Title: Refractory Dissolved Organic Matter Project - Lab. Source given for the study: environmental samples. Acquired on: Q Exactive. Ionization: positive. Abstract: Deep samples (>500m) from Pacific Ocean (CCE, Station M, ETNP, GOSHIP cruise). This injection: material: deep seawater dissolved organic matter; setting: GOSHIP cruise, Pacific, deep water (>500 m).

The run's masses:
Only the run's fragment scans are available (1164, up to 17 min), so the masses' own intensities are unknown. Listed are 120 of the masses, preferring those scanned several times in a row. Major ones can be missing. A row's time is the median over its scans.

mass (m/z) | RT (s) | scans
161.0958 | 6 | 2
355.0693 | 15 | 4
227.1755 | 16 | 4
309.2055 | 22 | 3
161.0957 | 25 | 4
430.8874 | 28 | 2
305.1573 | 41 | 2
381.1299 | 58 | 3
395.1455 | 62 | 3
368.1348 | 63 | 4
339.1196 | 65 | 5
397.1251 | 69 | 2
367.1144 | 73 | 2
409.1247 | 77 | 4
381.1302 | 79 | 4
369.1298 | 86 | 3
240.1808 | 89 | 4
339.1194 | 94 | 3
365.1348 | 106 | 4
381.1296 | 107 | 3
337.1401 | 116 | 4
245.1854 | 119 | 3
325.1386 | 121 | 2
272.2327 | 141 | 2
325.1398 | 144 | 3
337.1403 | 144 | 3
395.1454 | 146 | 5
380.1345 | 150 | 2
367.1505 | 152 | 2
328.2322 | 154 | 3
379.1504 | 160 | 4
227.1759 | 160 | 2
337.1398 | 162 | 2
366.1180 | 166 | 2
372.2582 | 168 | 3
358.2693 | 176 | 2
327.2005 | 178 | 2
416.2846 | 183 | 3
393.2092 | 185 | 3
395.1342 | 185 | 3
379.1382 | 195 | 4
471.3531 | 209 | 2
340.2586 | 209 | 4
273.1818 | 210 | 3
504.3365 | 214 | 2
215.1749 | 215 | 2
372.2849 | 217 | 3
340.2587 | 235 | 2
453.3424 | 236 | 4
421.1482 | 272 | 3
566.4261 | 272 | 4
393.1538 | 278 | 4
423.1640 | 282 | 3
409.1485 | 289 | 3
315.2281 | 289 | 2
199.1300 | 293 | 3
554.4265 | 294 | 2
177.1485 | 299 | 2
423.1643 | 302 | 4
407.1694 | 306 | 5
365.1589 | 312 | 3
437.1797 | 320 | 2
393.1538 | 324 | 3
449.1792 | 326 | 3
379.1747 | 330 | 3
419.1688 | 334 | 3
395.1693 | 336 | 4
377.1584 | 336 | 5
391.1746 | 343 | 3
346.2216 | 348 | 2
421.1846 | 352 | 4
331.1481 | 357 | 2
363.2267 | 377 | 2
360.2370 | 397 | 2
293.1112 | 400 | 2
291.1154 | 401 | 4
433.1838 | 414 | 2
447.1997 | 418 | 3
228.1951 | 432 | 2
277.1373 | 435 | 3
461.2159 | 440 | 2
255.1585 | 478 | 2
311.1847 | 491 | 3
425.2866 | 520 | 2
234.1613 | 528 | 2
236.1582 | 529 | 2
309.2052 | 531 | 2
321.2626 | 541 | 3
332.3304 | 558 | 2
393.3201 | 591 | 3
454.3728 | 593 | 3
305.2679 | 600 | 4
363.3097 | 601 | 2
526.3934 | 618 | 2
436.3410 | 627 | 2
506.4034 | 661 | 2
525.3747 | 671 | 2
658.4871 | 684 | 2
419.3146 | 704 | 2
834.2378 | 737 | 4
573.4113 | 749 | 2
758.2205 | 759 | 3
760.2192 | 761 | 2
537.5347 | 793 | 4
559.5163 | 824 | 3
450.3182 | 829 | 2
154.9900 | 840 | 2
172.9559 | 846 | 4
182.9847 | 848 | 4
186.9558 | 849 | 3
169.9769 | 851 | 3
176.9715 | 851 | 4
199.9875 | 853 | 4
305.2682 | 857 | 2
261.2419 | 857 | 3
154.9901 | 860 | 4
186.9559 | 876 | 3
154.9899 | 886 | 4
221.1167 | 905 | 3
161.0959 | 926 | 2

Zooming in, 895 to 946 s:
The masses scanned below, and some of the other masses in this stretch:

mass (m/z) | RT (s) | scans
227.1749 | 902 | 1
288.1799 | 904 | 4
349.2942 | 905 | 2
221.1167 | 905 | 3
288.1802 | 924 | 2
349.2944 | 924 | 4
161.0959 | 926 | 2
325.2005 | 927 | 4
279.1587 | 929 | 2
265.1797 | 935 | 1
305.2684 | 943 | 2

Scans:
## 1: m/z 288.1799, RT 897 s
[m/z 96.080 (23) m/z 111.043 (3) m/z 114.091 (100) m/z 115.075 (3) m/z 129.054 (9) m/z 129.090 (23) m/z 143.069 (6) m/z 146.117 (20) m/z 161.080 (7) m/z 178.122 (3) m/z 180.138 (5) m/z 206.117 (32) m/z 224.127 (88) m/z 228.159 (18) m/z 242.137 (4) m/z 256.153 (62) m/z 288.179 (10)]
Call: C14H26NO5+; most likely C14H25NO5 as [M+H]+. No structure assigned. Class: Fatty Acyls.
Peak formulas, by exact mass: 96.080 C6H10N+; 114.091 C6H12NO+; 129.054 C6H9O3+; 129.090 C7H13O2+; 143.069 C7H11O3+; 146.117 C7H16NO2+; 161.080 C7H13O4+; 180.138 C11H18NO+; 206.117 C12H16NO2+; 224.127 C12H18NO3+; 228.159 C12H22NO3+; 256.153 C13H22NO4+; 288.179 precursor
Structure candidates for C14H25NO5 [M+H]+, most likely first: COC(=O)CCCCCNC(=O)CCCCCC(=O)O (in silico) (10%); COC(=O)CCCCCNC(=O)CCCCC(=O)OC (in silico) (5%); other (85%)

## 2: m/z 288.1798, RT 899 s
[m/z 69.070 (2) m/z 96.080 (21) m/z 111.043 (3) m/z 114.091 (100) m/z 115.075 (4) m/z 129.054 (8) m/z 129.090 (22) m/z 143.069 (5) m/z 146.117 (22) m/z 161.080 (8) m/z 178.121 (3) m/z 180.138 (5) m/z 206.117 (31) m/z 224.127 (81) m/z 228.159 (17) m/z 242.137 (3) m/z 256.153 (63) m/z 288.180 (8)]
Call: C14H26NO5+; most likely C14H25NO5 as [M+H]+. No structure assigned. Class: Fatty Acyls.
Peak formulas, by exact mass: 96.080 C6H10N+; 114.091 C6H12NO+; 129.054 C6H9O3+; 129.090 C7H13O2+; 143.069 C7H11O3+; 146.117 C7H16NO2+; 161.080 C7H13O4+; 180.138 C11H18NO+; 206.117 C12H16NO2+; 224.127 C12H18NO3+; 228.159 C12H22NO3+; 256.153 C13H22NO4+; 288.180 precursor
Structure candidates for C14H25NO5 [M+H]+, most likely first: COC(=O)CCCCCNC(=O)CCCCCC(=O)O (in silico) (10%); COC(=O)CCCCCNC(=O)CCCCC(=O)OC (in silico) (5%); other (85%)

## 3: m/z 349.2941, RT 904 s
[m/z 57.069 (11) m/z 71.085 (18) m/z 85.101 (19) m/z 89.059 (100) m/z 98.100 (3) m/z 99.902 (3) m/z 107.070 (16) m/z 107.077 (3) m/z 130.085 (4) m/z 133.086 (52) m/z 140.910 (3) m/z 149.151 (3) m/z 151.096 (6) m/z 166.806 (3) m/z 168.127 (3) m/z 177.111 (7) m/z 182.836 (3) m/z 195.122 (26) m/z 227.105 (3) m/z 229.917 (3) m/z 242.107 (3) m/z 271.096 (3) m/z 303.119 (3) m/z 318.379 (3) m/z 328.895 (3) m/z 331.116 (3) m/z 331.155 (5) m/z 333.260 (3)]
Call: C19H41O5+; most likely C19H40O5 as [M+H]+. No structure assigned. Class: Organooxygen compounds.
Peak formulas, by exact mass: 57.069 C4H9+; 71.085 C5H11+; 85.101 C6H13+; 107.070 C4H11O3+; 151.096 C6H15O4+; 195.122 C8H19O5+

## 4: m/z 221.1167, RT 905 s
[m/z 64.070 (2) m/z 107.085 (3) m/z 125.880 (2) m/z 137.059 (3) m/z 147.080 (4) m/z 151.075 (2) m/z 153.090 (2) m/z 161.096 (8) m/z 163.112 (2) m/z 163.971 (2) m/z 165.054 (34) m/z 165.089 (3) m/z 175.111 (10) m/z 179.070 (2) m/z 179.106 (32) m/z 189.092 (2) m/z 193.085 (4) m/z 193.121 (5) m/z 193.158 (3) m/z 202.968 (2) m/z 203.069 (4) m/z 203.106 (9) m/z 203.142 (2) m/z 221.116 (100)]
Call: Ion formula C13H17O3+; adduct and structure open.
Peak formulas, by exact mass: 107.085 C8H11+; 137.059 C8H9O2+; 147.080 C10H11O+; 151.075 C9H11O2+; 153.090 C9H13O2+; 161.096 C11H13O+; 163.112 C11H15O+; 165.054 C9H9O3+; 175.111 C12H15O+; 179.070 C10H11O3+; 179.106 C11H15O2+; 193.085 C11H13O3+; 193.121 C12H17O2+; 203.106 C13H15O2+; 221.116 precursor

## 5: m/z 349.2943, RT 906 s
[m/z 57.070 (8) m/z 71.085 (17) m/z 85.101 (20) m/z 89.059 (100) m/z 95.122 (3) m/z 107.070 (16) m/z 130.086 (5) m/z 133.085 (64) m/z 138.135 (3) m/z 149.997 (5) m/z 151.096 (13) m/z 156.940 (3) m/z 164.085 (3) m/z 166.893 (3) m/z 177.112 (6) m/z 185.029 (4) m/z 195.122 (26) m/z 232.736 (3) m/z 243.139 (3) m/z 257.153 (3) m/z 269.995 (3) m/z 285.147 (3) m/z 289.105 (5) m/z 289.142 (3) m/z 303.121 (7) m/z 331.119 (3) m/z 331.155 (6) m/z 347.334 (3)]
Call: C19H41O5+; most likely C19H40O5 as [M+H]+. No structure assigned. Class: Organooxygen compounds.
Peak formulas, by exact mass: 57.070 C4H9+; 71.085 C5H11+; 85.101 C6H13+; 107.070 C4H11O3+; 151.096 C6H15O4+; 195.122 C8H19O5+
Structure candidates for C19H40O5 [M+H]+, most likely first: 2-[2-[2-(2-undecoxyethoxy)ethoxy]ethoxy]ethanol, CCCCCCCCCCCOCCOCCOCCOCCO (51%); other (49%)

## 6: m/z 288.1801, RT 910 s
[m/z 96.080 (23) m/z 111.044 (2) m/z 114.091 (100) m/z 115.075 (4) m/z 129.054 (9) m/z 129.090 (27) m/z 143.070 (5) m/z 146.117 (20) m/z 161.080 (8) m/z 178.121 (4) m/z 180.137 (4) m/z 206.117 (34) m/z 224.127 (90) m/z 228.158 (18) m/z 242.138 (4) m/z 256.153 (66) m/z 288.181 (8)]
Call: C14H26NO5+; most likely C14H25NO5 as [M+H]+. No structure assigned. Class: Fatty Acyls.
Peak formulas, by exact mass: 96.080 C6H10N+; 114.091 C6H12NO+; 129.054 C6H9O3+; 129.090 C7H13O2+; 143.070 C7H11O3+; 146.117 C7H16NO2+; 161.080 C7H13O4+; 206.117 C12H16NO2+; 224.127 C12H18NO3+; 228.158 C12H22NO3+; 242.138 C12H20NO4+; 256.153 C13H22NO4+; 288.181 precursor
Structure candidates for C14H25NO5 [M+H]+, most likely first: COC(=O)CCCCCNC(=O)CCCCCC(=O)O (in silico) (10%); COC(=O)CCCCCNC(=O)CCCCC(=O)OC (in silico) (5%); other (85%)

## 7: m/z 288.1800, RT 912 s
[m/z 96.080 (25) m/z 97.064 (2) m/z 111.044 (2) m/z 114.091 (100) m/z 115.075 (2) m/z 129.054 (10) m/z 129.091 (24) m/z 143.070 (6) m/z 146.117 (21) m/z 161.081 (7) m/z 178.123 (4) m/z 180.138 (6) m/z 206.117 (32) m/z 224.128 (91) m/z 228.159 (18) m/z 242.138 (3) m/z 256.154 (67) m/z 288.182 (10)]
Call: C14H26NO5+; most likely C14H25NO5 as [M+H]+. No structure assigned. Class: Fatty Acyls.
Peak formulas, by exact mass: 96.080 C6H10N+; 114.091 C6H12NO+; 129.054 C6H9O3+; 129.091 C7H13O2+; 143.070 C7H11O3+; 146.117 C7H16NO2+; 161.081 C7H13O4+; 178.123 C11H16NO+; 180.138 C11H18NO+; 206.117 C12H16NO2+; 224.128 C12H18NO3+; 256.154 C13H22NO4+; 288.182 precursor
Structure candidates for C14H25NO5 [M+H]+, most likely first: COC(=O)CCCCCNC(=O)CCCCCC(=O)O (in silico) (10%); COC(=O)CCCCCNC(=O)CCCCC(=O)OC (in silico) (5%); other (85%)

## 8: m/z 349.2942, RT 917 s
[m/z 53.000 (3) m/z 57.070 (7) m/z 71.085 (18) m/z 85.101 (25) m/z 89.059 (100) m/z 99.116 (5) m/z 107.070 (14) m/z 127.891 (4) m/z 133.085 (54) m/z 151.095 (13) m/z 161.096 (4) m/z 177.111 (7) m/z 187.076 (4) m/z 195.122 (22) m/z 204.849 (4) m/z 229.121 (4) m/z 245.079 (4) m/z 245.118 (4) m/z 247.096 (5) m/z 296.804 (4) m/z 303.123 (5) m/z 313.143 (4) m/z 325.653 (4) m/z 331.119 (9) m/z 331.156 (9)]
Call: C19H41O5+; most likely C19H40O5 as [M+H]+. No structure assigned. Class: Organooxygen compounds.
Peak formulas, by exact mass: 57.070 C4H9+; 71.085 C5H11+; 85.101 C6H13+; 99.116 C7H15+; 107.070 C4H11O3+; 151.095 C6H15O4+; 195.122 C8H19O5+

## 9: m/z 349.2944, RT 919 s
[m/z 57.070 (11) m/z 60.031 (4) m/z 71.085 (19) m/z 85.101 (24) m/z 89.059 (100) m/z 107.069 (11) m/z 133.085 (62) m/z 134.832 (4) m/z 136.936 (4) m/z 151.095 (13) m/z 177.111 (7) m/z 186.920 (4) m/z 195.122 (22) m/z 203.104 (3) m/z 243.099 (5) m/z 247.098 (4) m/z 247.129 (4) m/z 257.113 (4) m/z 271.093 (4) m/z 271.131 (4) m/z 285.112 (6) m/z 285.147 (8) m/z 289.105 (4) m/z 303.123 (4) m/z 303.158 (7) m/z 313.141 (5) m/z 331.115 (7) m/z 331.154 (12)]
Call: C19H41O5+; most likely C19H40O5 as [M+H]+. No structure assigned. Class: Organooxygen compounds.
Peak formulas, by exact mass: 57.070 C4H9+; 71.085 C5H11+; 85.101 C6H13+; 107.069 C4H11O3+; 151.095 C6H15O4+; 195.122 C8H19O5+
Structure candidates for C19H40O5 [M+H]+, most likely first: 2-[2-[2-(2-undecoxyethoxy)ethoxy]ethoxy]ethanol, CCCCCCCCCCCOCCOCCOCCOCCO (50%); other (50%)

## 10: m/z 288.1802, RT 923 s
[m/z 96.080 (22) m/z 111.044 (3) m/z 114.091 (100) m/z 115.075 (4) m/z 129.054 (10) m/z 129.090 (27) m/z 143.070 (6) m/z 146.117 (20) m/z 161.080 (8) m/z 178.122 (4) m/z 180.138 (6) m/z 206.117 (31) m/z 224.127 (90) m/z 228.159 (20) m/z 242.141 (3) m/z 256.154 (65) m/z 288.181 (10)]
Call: C14H26NO5+; most likely C14H25NO5 as [M+H]+. No structure assigned. Class: Fatty Acyls.
Peak formulas, by exact mass: 96.080 C6H10N+; 114.091 C6H12NO+; 129.054 C6H9O3+; 129.090 C7H13O2+; 143.070 C7H11O3+; 146.117 C7H16NO2+; 161.080 C7H13O4+; 178.122 C11H16NO+; 180.138 C11H18NO+; 206.117 C12H16NO2+; 224.127 C12H18NO3+; 228.159 C12H22NO3+; 256.154 C13H22NO4+; 288.181 precursor
Structure candidates for C14H25NO5 [M+H]+, most likely first: COC(=O)CCCCCNC(=O)CCCCCC(=O)O (in silico) (10%); COC(=O)CCCCCNC(=O)CCCCC(=O)OC (in silico) (5%); other (85%)

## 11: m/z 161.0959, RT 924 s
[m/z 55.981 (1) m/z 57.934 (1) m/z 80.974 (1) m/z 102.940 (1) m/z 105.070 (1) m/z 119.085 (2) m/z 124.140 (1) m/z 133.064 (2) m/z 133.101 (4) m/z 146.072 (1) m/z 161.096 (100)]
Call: Ion formula C11H13O+; adduct and structure open.
Peak formulas, by exact mass: 105.070 C8H9+; 119.085 C9H11+; 133.064 C9H9O+; 133.101 C10H13+; 146.072 C10H10O+•; 161.096 precursor

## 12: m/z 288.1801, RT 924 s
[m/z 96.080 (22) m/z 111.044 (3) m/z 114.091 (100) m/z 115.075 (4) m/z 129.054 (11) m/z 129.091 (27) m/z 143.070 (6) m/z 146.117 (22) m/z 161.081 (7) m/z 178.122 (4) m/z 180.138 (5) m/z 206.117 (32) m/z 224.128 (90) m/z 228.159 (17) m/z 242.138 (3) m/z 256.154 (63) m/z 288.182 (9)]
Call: C14H26NO5+; most likely C14H25NO5 as [M+H]+. No structure assigned. Class: Fatty Acyls.
Peak formulas, by exact mass: 96.080 C6H10N+; 114.091 C6H12NO+; 129.054 C6H9O3+; 129.091 C7H13O2+; 143.070 C7H11O3+; 146.117 C7H16NO2+; 161.081 C7H13O4+; 180.138 C11H18NO+; 206.117 C12H16NO2+; 224.128 C12H18NO3+; 228.159 C12H22NO3+; 256.154 C13H22NO4+; 288.182 precursor
Structure candidates for C14H25NO5 [M+H]+, most likely first: COC(=O)CCCCCNC(=O)CCCCCC(=O)O (in silico) (10%); COC(=O)CCCCCNC(=O)CCCCC(=O)OC (in silico) (5%); other (85%)

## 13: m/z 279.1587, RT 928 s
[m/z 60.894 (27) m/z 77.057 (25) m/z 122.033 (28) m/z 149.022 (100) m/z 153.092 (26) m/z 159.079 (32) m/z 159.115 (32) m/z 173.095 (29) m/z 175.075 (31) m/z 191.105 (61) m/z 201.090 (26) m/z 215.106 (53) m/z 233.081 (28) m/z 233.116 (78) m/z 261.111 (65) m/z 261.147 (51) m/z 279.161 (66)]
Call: Ion formula C16H23O4+; adduct and structure open.
Peak formulas, by exact mass: 149.022 C8H5O3+; 159.079 C11H11O+; 159.115 C12H15+; 173.095 C12H13O+; 175.075 C11H11O2+; 191.105 C12H15O2+; 201.090 C13H13O2+; 215.106 C14H15O2+; 233.116 C14H17O3+; 261.147 C16H21O3+; 279.161 precursor

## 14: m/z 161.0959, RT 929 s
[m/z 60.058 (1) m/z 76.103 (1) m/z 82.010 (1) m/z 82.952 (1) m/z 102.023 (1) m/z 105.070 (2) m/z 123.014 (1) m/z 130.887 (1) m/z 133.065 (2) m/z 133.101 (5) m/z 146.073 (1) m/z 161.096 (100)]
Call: Ion formula C11H13O+; adduct and structure open. This scan alone may not settle the call.
Peak formulas, by exact mass: 105.070 C8H9+; 133.065 C9H9O+; 133.101 C10H13+; 161.096 precursor

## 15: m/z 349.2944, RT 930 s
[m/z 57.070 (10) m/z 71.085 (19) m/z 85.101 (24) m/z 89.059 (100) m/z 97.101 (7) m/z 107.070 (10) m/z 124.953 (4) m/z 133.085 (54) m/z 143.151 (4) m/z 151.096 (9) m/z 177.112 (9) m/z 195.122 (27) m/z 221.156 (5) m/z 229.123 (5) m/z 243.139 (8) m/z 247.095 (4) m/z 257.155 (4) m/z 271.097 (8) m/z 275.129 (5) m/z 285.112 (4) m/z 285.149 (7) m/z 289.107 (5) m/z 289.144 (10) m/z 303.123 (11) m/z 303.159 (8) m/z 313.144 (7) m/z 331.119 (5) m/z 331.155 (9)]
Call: C19H41O5+; most likely C19H40O5 as [M+H]+. No structure assigned. Class: Organooxygen compounds.
Peak formulas, by exact mass: 57.070 C4H9+; 71.085 C5H11+; 85.101 C6H13+; 97.101 C7H13+; 107.070 C4H11O3+; 151.096 C6H15O4+; 195.122 C8H19O5+
Structure candidates for C19H40O5 [M+H]+, most likely first: 2-[2-[2-(2-undecoxyethoxy)ethoxy]ethoxy]ethanol, CCCCCCCCCCCOCCOCCOCCOCCO (50%); other (50%)

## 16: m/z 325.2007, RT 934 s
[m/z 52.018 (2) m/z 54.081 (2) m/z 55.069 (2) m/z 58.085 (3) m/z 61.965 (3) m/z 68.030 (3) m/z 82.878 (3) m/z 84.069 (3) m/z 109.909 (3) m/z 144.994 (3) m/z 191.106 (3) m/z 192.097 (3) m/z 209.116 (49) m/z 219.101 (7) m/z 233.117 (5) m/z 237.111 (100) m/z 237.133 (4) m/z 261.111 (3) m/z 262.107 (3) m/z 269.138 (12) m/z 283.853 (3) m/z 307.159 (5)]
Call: Ion formula probably C18H29O5+. This scan alone may not settle the call.
Peak formulas, by exact mass: 209.116 C12H17O3+; 237.111 C13H17O4+; 269.138 C14H21O5+

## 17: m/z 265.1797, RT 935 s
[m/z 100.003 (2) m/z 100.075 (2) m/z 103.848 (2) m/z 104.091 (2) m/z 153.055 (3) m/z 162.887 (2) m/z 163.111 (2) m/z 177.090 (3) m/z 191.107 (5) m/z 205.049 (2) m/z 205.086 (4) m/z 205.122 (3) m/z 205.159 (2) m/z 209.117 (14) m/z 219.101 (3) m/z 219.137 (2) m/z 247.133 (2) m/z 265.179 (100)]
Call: C16H25O3+; most likely C16H24O3 as [M+H]+. No structure assigned.
Peak formulas, by exact mass: 153.055 C8H9O3+; 163.111 C11H15O+; 177.090 C11H13O2+; 191.107 C12H15O2+; 205.159 C14H21O+; 209.117 C12H17O3+; 219.137 C14H19O2+; 265.179 precursor

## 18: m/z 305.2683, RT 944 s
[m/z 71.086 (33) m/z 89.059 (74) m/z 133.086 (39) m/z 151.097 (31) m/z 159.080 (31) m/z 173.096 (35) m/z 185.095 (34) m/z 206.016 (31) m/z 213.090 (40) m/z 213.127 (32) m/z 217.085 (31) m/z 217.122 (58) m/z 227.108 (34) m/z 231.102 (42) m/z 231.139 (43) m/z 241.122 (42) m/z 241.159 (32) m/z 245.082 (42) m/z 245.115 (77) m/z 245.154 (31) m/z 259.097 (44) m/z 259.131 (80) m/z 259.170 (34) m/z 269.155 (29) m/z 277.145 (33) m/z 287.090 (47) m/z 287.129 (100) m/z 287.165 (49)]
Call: Low-mass fragments fit 133.086 C6H13O3+, 89.059 C4H9O2+, 71.086 C5H11+. Often a marker: 133.086 (polyethylene glycol unit), 89.059 (polyethylene glycol unit); isomers are possible.

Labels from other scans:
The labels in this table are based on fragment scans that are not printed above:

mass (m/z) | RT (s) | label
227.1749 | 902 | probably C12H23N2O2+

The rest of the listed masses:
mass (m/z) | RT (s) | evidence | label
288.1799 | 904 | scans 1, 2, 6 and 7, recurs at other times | probably C14H25NO5 [M+H]+ (perhaps background, or a peak's tail)
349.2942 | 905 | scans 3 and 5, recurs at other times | probably C19H40O5 [M+H]+ (perhaps background, or a peak's tail)
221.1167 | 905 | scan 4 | C13H17O3+
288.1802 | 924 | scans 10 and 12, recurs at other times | probably C14H25NO5 [M+H]+ (perhaps background, or a peak's tail)
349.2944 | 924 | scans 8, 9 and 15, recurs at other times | probably C19H40O5 [M+H]+ (perhaps background, or a peak's tail)
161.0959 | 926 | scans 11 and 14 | C11H13O+
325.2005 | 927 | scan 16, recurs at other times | tentatively C18H29O5+ (perhaps background, or a peak's tail)
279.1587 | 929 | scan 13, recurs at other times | C16H23O4+ (perhaps background, or a peak's tail)
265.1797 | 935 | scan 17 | probably C16H24O3 [M+H]+
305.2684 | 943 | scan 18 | unlabelled